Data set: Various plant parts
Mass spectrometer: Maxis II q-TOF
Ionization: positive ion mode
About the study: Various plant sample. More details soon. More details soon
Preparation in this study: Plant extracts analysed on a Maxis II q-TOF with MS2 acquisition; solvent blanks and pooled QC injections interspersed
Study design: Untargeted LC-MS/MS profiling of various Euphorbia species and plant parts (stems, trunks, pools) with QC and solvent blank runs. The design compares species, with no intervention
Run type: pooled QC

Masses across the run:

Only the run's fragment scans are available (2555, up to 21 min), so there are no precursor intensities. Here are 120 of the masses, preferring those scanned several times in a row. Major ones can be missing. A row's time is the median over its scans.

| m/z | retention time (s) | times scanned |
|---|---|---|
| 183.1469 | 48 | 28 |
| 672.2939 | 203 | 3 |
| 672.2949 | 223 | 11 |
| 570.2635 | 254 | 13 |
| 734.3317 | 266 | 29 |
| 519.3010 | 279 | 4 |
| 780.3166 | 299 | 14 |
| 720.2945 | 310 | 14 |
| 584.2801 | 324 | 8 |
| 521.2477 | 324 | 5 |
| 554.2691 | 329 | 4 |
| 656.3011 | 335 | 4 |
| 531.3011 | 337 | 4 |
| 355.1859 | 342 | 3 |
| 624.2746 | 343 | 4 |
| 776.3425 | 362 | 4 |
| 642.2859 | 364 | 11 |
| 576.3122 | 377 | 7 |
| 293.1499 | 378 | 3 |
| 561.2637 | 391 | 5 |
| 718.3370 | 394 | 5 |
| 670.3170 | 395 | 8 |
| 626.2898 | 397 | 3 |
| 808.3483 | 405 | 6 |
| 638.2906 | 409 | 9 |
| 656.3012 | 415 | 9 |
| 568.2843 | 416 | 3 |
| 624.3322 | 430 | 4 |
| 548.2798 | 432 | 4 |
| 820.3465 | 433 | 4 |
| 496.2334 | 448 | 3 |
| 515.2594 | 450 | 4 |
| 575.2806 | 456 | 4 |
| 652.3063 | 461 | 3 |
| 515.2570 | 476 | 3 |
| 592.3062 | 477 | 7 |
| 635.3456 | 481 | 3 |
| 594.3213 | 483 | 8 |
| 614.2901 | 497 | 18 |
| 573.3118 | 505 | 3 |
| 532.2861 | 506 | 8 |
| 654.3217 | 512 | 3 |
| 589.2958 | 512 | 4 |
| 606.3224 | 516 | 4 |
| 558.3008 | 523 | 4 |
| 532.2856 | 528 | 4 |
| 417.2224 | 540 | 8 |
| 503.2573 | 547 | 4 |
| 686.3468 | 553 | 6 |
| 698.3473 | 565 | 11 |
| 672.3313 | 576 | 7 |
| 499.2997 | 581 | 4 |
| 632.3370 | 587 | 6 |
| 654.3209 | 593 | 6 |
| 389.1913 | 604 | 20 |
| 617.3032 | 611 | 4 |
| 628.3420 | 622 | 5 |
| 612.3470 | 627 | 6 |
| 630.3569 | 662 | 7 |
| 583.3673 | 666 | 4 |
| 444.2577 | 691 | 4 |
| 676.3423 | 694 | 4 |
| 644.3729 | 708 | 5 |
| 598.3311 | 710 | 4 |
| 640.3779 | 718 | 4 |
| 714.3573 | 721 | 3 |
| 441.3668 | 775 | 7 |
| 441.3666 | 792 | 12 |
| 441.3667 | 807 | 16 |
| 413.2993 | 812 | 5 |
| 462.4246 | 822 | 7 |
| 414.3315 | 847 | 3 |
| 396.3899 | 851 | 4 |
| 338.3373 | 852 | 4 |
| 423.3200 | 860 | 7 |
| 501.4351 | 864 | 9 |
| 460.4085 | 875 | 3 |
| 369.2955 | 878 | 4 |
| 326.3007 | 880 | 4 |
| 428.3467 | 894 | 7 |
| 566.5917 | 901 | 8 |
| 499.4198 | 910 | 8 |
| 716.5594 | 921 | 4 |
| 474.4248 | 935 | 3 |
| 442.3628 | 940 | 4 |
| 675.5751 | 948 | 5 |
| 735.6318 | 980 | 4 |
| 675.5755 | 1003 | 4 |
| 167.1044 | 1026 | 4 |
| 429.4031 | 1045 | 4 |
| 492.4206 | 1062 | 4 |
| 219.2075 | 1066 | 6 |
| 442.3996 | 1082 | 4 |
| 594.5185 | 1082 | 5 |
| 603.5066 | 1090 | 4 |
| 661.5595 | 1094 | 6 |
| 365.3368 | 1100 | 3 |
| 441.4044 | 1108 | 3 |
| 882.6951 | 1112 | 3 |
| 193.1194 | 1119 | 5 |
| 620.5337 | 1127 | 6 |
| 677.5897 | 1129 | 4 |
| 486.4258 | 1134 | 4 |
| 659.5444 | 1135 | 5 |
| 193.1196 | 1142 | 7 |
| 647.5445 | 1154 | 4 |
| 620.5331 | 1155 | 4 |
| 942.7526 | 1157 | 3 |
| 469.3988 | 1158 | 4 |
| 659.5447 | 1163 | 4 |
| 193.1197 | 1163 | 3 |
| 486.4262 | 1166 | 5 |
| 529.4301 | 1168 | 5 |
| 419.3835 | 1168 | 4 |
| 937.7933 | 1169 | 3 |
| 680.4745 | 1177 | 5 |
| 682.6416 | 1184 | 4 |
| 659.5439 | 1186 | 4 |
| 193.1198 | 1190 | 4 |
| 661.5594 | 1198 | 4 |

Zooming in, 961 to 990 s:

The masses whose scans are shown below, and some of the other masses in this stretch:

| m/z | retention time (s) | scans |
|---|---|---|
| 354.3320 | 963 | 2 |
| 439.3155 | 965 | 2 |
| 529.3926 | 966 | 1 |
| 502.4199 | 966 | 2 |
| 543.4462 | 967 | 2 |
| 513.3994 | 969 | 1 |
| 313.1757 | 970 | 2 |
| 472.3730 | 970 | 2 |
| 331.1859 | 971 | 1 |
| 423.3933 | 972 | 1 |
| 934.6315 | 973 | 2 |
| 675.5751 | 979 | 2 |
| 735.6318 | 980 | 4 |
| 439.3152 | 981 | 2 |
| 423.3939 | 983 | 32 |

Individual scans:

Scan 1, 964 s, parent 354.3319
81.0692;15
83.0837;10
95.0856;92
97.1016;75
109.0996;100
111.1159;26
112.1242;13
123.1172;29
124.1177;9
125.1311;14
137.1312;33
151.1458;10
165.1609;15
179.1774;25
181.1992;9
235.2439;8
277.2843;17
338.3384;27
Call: Likely formula C22H40O2 ([M+NH4]+, ion C22H44NO2+). This scan alone may not settle the call.
Peak formulas, by exact mass: m/z 81.0692 C6H9+ | m/z 83.0837 C6H11+ | m/z 95.0856 C7H11+ | m/z 97.1016 C7H13+ | m/z 109.0996 C8H13+ | m/z 111.1159 C8H15+ | m/z 123.1172 C9H15+ | m/z 125.1311 C9H17+ | m/z 137.1312 C10H17+ | m/z 179.1774 C13H23+ | m/z 235.2439 C17H31+

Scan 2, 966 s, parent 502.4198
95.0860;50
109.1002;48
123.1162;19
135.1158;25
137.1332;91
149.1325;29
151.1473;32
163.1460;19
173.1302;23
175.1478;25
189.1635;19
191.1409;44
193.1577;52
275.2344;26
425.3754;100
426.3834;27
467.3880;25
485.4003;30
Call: Likely formula C32H52O3 ([M+NH4]+, ion C32H56NO3+). This scan alone may not settle the call.
Peak formulas, by exact mass: m/z 95.0860 C7H11+ | m/z 109.1002 C8H13+ | m/z 123.1162 C9H15+ | m/z 135.1158 C10H15+ | m/z 137.1332 C10H17+ | m/z 149.1325 C11H17+ | m/z 151.1473 C11H19+ | m/z 163.1460 C12H19+ | m/z 173.1302 C13H17+ | m/z 175.1478 C13H19+ | m/z 189.1635 C14H21+ | m/z 191.1409 C13H19O+ | m/z 193.1577 C13H21O+ | m/z 275.2344 C19H31O+ | m/z 425.3754 C30H49O+ | m/z 467.3880 C32H51O2+ | m/z 485.4003 C32H53O3+

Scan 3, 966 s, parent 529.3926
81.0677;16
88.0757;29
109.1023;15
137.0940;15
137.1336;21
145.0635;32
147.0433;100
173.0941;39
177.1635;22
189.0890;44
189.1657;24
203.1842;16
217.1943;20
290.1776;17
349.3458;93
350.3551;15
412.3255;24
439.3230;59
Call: Fragments with one fitting formula: 137.1336 C10H17+, 109.1023 C8H13+, 88.0757 C4H10NO+.

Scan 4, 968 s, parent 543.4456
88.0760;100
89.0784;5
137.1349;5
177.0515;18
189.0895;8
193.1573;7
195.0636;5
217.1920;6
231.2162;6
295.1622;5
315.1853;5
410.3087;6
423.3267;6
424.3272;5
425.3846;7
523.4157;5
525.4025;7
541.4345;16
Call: Ion formula probably C34H59N2O3+. This ion alone may not settle the call.
Peak formulas, by exact mass: m/z 88.0760 C4H10NO+ | m/z 189.0895 C12H13O2+ | m/z 193.1573 C13H21O+ | m/z 217.1920 C11H25N2O2+

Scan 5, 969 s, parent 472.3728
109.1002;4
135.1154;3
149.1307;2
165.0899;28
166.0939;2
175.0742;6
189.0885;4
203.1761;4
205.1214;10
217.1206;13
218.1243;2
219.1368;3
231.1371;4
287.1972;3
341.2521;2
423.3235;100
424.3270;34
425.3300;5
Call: Likely formula C30H46O3 ([M+NH4]+, ion C30H50NO3+). This scan alone may not settle the call.
Peak formulas, by exact mass: m/z 165.0899 C10H13O2+ | m/z 175.0742 C11H11O2+ | m/z 205.1214 C13H17O2+ | m/z 217.1206 C14H17O2+ | m/z 231.1371 C15H19O2+ | m/z 423.3235 C29H43O2+
Structure candidates for C30H46O3 [M+NH4]+, most likely first: COCc1c(O)c(C)c(C)c2c1CCC(C)(CCC=C(C)CCC=C(C)CCC=C(C)C)O2, p=0.17 | something else, p=0.83

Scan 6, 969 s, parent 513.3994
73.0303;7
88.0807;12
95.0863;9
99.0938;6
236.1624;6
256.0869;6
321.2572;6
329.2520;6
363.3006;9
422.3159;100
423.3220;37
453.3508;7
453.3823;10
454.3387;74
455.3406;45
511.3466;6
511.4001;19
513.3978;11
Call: Ion formula probably C32H53N2O3+. This ion alone may not settle the call.
Peak formulas, by exact mass: m/z 95.0863 C7H11+ | m/z 236.1624 C14H22NO2+ | m/z 321.2572 C24H33+ | m/z 453.3508 C29H45N2O2+ | m/z 453.3823 C30H49N2O+

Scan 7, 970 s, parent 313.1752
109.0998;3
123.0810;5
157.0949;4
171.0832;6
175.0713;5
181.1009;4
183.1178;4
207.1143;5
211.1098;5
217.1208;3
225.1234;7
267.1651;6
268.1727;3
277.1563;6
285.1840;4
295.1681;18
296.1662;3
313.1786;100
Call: Losses from the precursor: 2 H2O to 277.1563.

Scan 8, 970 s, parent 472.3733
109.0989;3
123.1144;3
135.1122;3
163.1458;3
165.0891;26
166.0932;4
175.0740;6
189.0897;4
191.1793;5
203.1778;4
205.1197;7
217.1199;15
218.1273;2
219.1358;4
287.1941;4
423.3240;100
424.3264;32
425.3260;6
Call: [M+NH4]+ of C30H46O3; a weak lead is COCc1c(O)c(C)c(C)c2c1CCC(C)(CCC=C(C)CCC=C(C)CCC=C(C)C)O2 or something close to it.
Peak formulas, by exact mass: m/z 165.0891 C10H13O2+ | m/z 175.0740 C11H11O2+ | m/z 189.0897 C12H13O2+ | m/z 191.1793 C14H23+ | m/z 203.1778 C15H23+ | m/z 205.1197 C13H17O2+ | m/z 217.1199 C14H17O2+ | m/z 423.3240 C29H43O2+
Structure candidates for C30H46O3 [M+NH4]+, most likely first: COCc1c(O)c(C)c(C)c2c1CCC(C)(CCC=C(C)CCC=C(C)CCC=C(C)C)O2, p=0.12 | something else, p=0.88

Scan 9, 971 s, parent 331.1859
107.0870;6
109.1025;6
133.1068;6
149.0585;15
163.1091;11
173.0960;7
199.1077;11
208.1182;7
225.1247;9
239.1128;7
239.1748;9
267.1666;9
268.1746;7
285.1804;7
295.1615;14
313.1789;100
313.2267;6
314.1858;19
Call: Ion formula probably C20H27O4+. This ion alone may not settle the call.
Peak formulas, by exact mass: m/z 107.0870 C8H11+ | m/z 109.1025 C8H13+ | m/z 149.0585 C9H9O2+ | m/z 173.0960 C12H13O+ | m/z 225.1247 C16H17O+ | m/z 313.1789 C20H25O3+

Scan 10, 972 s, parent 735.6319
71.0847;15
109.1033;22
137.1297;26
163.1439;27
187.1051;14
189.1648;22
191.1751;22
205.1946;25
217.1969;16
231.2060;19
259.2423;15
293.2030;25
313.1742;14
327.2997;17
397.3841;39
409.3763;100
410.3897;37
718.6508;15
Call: Fragments with one fitting formula: 71.0847 C5H11+.

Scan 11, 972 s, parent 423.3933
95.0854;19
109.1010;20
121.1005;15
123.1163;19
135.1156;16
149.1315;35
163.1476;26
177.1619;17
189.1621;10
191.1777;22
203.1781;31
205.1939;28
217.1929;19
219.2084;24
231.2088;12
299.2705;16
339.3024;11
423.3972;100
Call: Ion formula probably C31H51+. This scan alone may not settle the call.
Peak formulas, by exact mass: m/z 95.0854 C7H11+ | m/z 109.1010 C8H13+ | m/z 121.1005 C9H13+ | m/z 123.1163 C9H15+ | m/z 135.1156 C10H15+ | m/z 149.1315 C11H17+ | m/z 163.1476 C12H19+ | m/z 177.1619 C13H21+ | m/z 189.1621 C14H21+ | m/z 191.1777 C14H23+ | m/z 203.1781 C15H23+ | m/z 205.1939 C15H25+ | m/z 217.1929 C16H25+ | m/z 219.2084 C16H27+ | m/z 231.2088 C17H27+ | m/z 299.2705 C22H35+ | m/z 339.3024 C25H39+ | m/z 423.3972 C31H51+ precursor

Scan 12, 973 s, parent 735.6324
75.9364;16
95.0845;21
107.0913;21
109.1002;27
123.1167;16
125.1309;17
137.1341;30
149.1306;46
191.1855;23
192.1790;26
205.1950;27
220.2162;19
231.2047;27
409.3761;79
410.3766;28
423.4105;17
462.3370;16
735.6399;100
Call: Fragments with one fitting formula: 137.1341 C10H17+, 125.1309 C9H17+.

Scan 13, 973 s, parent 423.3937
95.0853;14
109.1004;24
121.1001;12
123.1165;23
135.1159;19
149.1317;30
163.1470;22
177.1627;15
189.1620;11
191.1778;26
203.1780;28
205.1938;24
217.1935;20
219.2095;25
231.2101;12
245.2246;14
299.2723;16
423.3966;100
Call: Ion formula probably C31H51+. This scan alone may not settle the call.
Peak formulas, by exact mass: m/z 95.0853 C7H11+ | m/z 109.1004 C8H13+ | m/z 121.1001 C9H13+ | m/z 123.1165 C9H15+ | m/z 135.1159 C10H15+ | m/z 149.1317 C11H17+ | m/z 163.1470 C12H19+ | m/z 177.1627 C13H21+ | m/z 189.1620 C14H21+ | m/z 191.1778 C14H23+ | m/z 203.1780 C15H23+ | m/z 205.1938 C15H25+ | m/z 217.1935 C16H25+ | m/z 219.2095 C16H27+ | m/z 231.2101 C17H27+ | m/z 245.2246 C18H29+ | m/z 299.2723 C22H35+ | m/z 423.3966 C31H51+ precursor

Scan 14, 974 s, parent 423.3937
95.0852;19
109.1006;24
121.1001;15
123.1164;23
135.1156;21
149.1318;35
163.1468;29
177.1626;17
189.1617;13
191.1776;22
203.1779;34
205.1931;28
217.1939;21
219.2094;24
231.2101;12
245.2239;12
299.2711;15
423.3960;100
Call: Ion formula probably C31H51+. This scan alone may not settle the call.
Peak formulas, by exact mass: m/z 95.0852 C7H11+ | m/z 109.1006 C8H13+ | m/z 121.1001 C9H13+ | m/z 123.1164 C9H15+ | m/z 135.1156 C10H15+ | m/z 149.1318 C11H17+ | m/z 163.1468 C12H19+ | m/z 177.1626 C13H21+ | m/z 189.1617 C14H21+ | m/z 191.1776 C14H23+ | m/z 203.1779 C15H23+ | m/z 205.1931 C15H25+ | m/z 217.1939 C16H25+ | m/z 219.2094 C16H27+ | m/z 231.2101 C17H27+ | m/z 245.2239 C18H29+ | m/z 299.2711 C22H35+ | m/z 423.3960 C31H51+ precursor

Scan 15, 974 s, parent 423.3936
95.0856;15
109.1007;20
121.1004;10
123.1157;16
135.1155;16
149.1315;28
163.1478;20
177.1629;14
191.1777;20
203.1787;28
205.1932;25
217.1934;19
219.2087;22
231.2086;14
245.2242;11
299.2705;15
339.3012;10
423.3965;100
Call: Ion formula probably C31H51+. This scan alone may not settle the call.
Peak formulas, by exact mass: m/z 95.0856 C7H11+ | m/z 109.1007 C8H13+ | m/z 121.1004 C9H13+ | m/z 123.1157 C9H15+ | m/z 135.1155 C10H15+ | m/z 149.1315 C11H17+ | m/z 163.1478 C12H19+ | m/z 177.1629 C13H21+ | m/z 191.1777 C14H23+ | m/z 203.1787 C15H23+ | m/z 205.1932 C15H25+ | m/z 217.1934 C16H25+ | m/z 219.2087 C16H27+ | m/z 231.2086 C17H27+ | m/z 245.2242 C18H29+ | m/z 299.2705 C22H35+ | m/z 339.3012 C25H39+ | m/z 423.3965 C31H51+ precursor

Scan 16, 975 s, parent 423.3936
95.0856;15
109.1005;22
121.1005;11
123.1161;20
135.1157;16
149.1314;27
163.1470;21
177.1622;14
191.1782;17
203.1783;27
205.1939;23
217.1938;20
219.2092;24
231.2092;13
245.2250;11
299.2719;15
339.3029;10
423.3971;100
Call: Ion formula probably C31H51+. This scan alone may not settle the call.
Peak formulas, by exact mass: m/z 95.0856 C7H11+ | m/z 109.1005 C8H13+ | m/z 121.1005 C9H13+ | m/z 123.1161 C9H15+ | m/z 135.1157 C10H15+ | m/z 149.1314 C11H17+ | m/z 163.1470 C12H19+ | m/z 177.1622 C13H21+ | m/z 191.1782 C14H23+ | m/z 203.1783 C15H23+ | m/z 205.1939 C15H25+ | m/z 217.1938 C16H25+ | m/z 219.2092 C16H27+ | m/z 231.2092 C17H27+ | m/z 245.2250 C18H29+ | m/z 299.2719 C22H35+ | m/z 339.3029 C25H39+ | m/z 423.3971 C31H51+ precursor

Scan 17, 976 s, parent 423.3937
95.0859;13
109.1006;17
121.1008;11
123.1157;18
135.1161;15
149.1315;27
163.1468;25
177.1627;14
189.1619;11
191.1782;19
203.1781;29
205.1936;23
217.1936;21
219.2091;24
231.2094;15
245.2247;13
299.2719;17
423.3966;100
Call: Ion formula probably C31H51+. This scan alone may not settle the call.
Peak formulas, by exact mass: m/z 95.0859 C7H11+ | m/z 109.1006 C8H13+ | m/z 121.1008 C9H13+ | m/z 123.1157 C9H15+ | m/z 135.1161 C10H15+ | m/z 149.1315 C11H17+ | m/z 163.1468 C12H19+ | m/z 177.1627 C13H21+ | m/z 189.1619 C14H21+ | m/z 191.1782 C14H23+ | m/z 203.1781 C15H23+ | m/z 205.1936 C15H25+ | m/z 217.1936 C16H25+ | m/z 219.2091 C16H27+ | m/z 231.2094 C17H27+ | m/z 245.2247 C18H29+ | m/z 299.2719 C22H35+ | m/z 423.3966 C31H51+ precursor

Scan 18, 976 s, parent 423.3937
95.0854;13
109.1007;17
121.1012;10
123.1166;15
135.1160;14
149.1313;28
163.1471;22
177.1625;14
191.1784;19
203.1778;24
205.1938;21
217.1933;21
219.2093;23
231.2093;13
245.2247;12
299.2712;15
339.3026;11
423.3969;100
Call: Ion formula probably C31H51+. This scan alone may not settle the call.
Peak formulas, by exact mass: m/z 95.0854 C7H11+ | m/z 109.1007 C8H13+ | m/z 121.1012 C9H13+ | m/z 123.1166 C9H15+ | m/z 135.1160 C10H15+ | m/z 149.1313 C11H17+ | m/z 163.1471 C12H19+ | m/z 177.1625 C13H21+ | m/z 191.1784 C14H23+ | m/z 203.1778 C15H23+ | m/z 205.1938 C15H25+ | m/z 217.1933 C16H25+ | m/z 219.2093 C16H27+ | m/z 231.2093 C17H27+ | m/z 245.2247 C18H29+ | m/z 299.2712 C22H35+ | m/z 339.3026 C25H39+ | m/z 423.3969 C31H51+ precursor

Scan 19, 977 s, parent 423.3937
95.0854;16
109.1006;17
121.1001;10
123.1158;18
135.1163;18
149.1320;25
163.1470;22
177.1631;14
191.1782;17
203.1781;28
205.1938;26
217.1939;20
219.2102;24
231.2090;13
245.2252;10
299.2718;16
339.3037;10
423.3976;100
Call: Ion formula probably C31H51+. This scan alone may not settle the call.
Peak formulas, by exact mass: m/z 95.0854 C7H11+ | m/z 109.1006 C8H13+ | m/z 121.1001 C9H13+ | m/z 123.1158 C9H15+ | m/z 135.1163 C10H15+ | m/z 149.1320 C11H17+ | m/z 163.1470 C12H19+ | m/z 177.1631 C13H21+ | m/z 191.1782 C14H23+ | m/z 203.1781 C15H23+ | m/z 205.1938 C15H25+ | m/z 217.1939 C16H25+ | m/z 219.2102 C16H27+ | m/z 231.2090 C17H27+ | m/z 245.2252 C18H29+ | m/z 299.2718 C22H35+ | m/z 339.3037 C25H39+ | m/z 423.3976 C31H51+ precursor

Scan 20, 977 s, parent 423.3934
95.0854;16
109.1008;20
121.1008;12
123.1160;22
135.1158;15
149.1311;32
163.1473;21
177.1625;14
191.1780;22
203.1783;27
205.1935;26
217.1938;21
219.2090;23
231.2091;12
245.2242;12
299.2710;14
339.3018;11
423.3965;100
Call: Ion formula probably C31H51+. This scan alone may not settle the call.
Peak formulas, by exact mass: m/z 95.0854 C7H11+ | m/z 109.1008 C8H13+ | m/z 121.1008 C9H13+ | m/z 123.1160 C9H15+ | m/z 135.1158 C10H15+ | m/z 149.1311 C11H17+ | m/z 163.1473 C12H19+ | m/z 177.1625 C13H21+ | m/z 191.1780 C14H23+ | m/z 203.1783 C15H23+ | m/z 205.1935 C15H25+ | m/z 217.1938 C16H25+ | m/z 219.2090 C16H27+ | m/z 231.2091 C17H27+ | m/z 245.2242 C18H29+ | m/z 299.2710 C22H35+ | m/z 339.3018 C25H39+ | m/z 423.3965 C31H51+ precursor

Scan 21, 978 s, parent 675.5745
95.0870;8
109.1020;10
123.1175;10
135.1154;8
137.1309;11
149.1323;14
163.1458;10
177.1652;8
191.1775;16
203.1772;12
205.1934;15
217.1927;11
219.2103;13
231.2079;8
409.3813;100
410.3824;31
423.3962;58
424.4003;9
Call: Fragments with one fitting formula: 123.1175 C9H15+, 109.1020 C8H13+, 95.0870 C7H11+.

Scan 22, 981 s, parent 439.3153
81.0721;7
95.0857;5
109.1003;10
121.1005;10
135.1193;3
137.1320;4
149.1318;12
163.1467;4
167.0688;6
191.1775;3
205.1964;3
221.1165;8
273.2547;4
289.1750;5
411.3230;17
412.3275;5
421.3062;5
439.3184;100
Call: The ion is C29H43O3+. This scan alone may not settle the call.
Peak formulas, by exact mass: m/z 95.0857 C7H11+ | m/z 109.1003 C8H13+ | m/z 121.1005 C9H13+ | m/z 137.1320 C10H17+ | m/z 149.1318 C11H17+ | m/z 163.1467 C12H19+ | m/z 167.0688 C9H11O3+ | m/z 191.1775 C14H23+ | m/z 205.1964 C15H25+ | m/z 221.1165 C13H17O3+ | m/z 273.2547 C20H33+ | m/z 411.3230 C28H43O2+ | m/z 421.3062 C29H41O2+ | m/z 439.3184 C29H43O3+ precursor
Structure candidates for C29H42O3 [M+H]+, most likely first: CC(C)=CCCC(C)=CCCC(C)=CCCC1(C)CCc2c(C=O)c(O)c(C)c(C)c2O1, p=0.14 | CC(C)=CCCC(C)=CCCC(C)=CCCC1(C)CCc2c(C)c(OC=O)cc(C)c2O1, p=0.03 | CC(C)=CCCC(C)=CCCC(C)=CCCC1(C)CCc2c(C)c(O)c(C=O)c(C)c2O1, p=0.03 | something else, p=0.80

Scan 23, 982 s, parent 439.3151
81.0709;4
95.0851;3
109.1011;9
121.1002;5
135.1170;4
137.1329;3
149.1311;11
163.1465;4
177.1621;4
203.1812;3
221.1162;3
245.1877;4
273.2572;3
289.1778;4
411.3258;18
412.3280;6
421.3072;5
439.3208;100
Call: The ion is C29H43O3+. This scan alone may not settle the call.
Peak formulas, by exact mass: m/z 81.0709 C6H9+ | m/z 95.0851 C7H11+ | m/z 109.1011 C8H13+ | m/z 121.1002 C9H13+ | m/z 135.1170 C10H15+ | m/z 137.1329 C10H17+ | m/z 149.1311 C11H17+ | m/z 163.1465 C12H19+ | m/z 177.1621 C13H21+ | m/z 203.1812 C15H23+ | m/z 221.1162 C13H17O3+ | m/z 245.1877 C17H25O+ | m/z 273.2572 C20H33+ | m/z 289.1778 C18H25O3+ | m/z 411.3258 C28H43O2+ | m/z 421.3072 C29H41O2+ | m/z 439.3208 C29H43O3+ precursor
Structure candidates for C29H42O3 [M+H]+, most likely first: CC(C)=CCCC(C)=CCCC(C)=CCCC1(C)CCc2c(C=O)c(O)c(C)c(C)c2O1, p=0.14 | CC(C)=CCCC(C)=CCCC(C)=CCCC1(C)CCc2c(C)c(OC=O)cc(C)c2O1, p=0.03 | CC(C)=CCCC(C)=CCCC(C)=CCCC1(C)CCc2c(C)c(O)c(C=O)c(C)c2O1, p=0.03 | something else, p=0.80

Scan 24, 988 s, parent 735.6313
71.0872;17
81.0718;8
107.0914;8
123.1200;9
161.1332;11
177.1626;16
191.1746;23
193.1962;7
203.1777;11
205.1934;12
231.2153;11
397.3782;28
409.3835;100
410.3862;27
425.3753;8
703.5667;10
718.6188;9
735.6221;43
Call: Fragments with one fitting formula: 71.0872 C5H11+.

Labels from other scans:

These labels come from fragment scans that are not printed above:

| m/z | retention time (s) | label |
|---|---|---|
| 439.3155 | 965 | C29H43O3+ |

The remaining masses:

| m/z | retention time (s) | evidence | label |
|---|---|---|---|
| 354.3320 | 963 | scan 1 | probably C22H40O2 [M+NH4]+ |
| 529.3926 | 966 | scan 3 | not assigned |
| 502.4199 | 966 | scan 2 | probably C32H52O3 [M+NH4]+ |
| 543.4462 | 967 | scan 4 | tentatively C34H59N2O3+ |
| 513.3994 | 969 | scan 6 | tentatively C32H53N2O3+ |
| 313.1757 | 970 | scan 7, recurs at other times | not assigned (perhaps background, or a peak's tail) |
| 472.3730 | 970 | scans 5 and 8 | tentatively COCc1c(O)c(C)c(C)c2c1CCC(C)(CCC=C(C)CCC=C(C)CCC=C(C)C)O2 or an isomer, C30H46O3 [M+NH4]+ |
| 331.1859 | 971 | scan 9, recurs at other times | tentatively C20H27O4+ (perhaps background, or a peak's tail) |
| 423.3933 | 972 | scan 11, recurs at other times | tentatively C31H51+ (perhaps background, or a peak's tail) |
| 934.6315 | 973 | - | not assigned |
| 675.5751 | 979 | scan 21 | not assigned |
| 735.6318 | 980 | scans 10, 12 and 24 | not assigned |
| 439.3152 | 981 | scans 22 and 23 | probably C29H43O3+ |
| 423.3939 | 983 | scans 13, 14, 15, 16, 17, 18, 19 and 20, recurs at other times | tentatively C31H51+ (perhaps background, or a peak's tail) |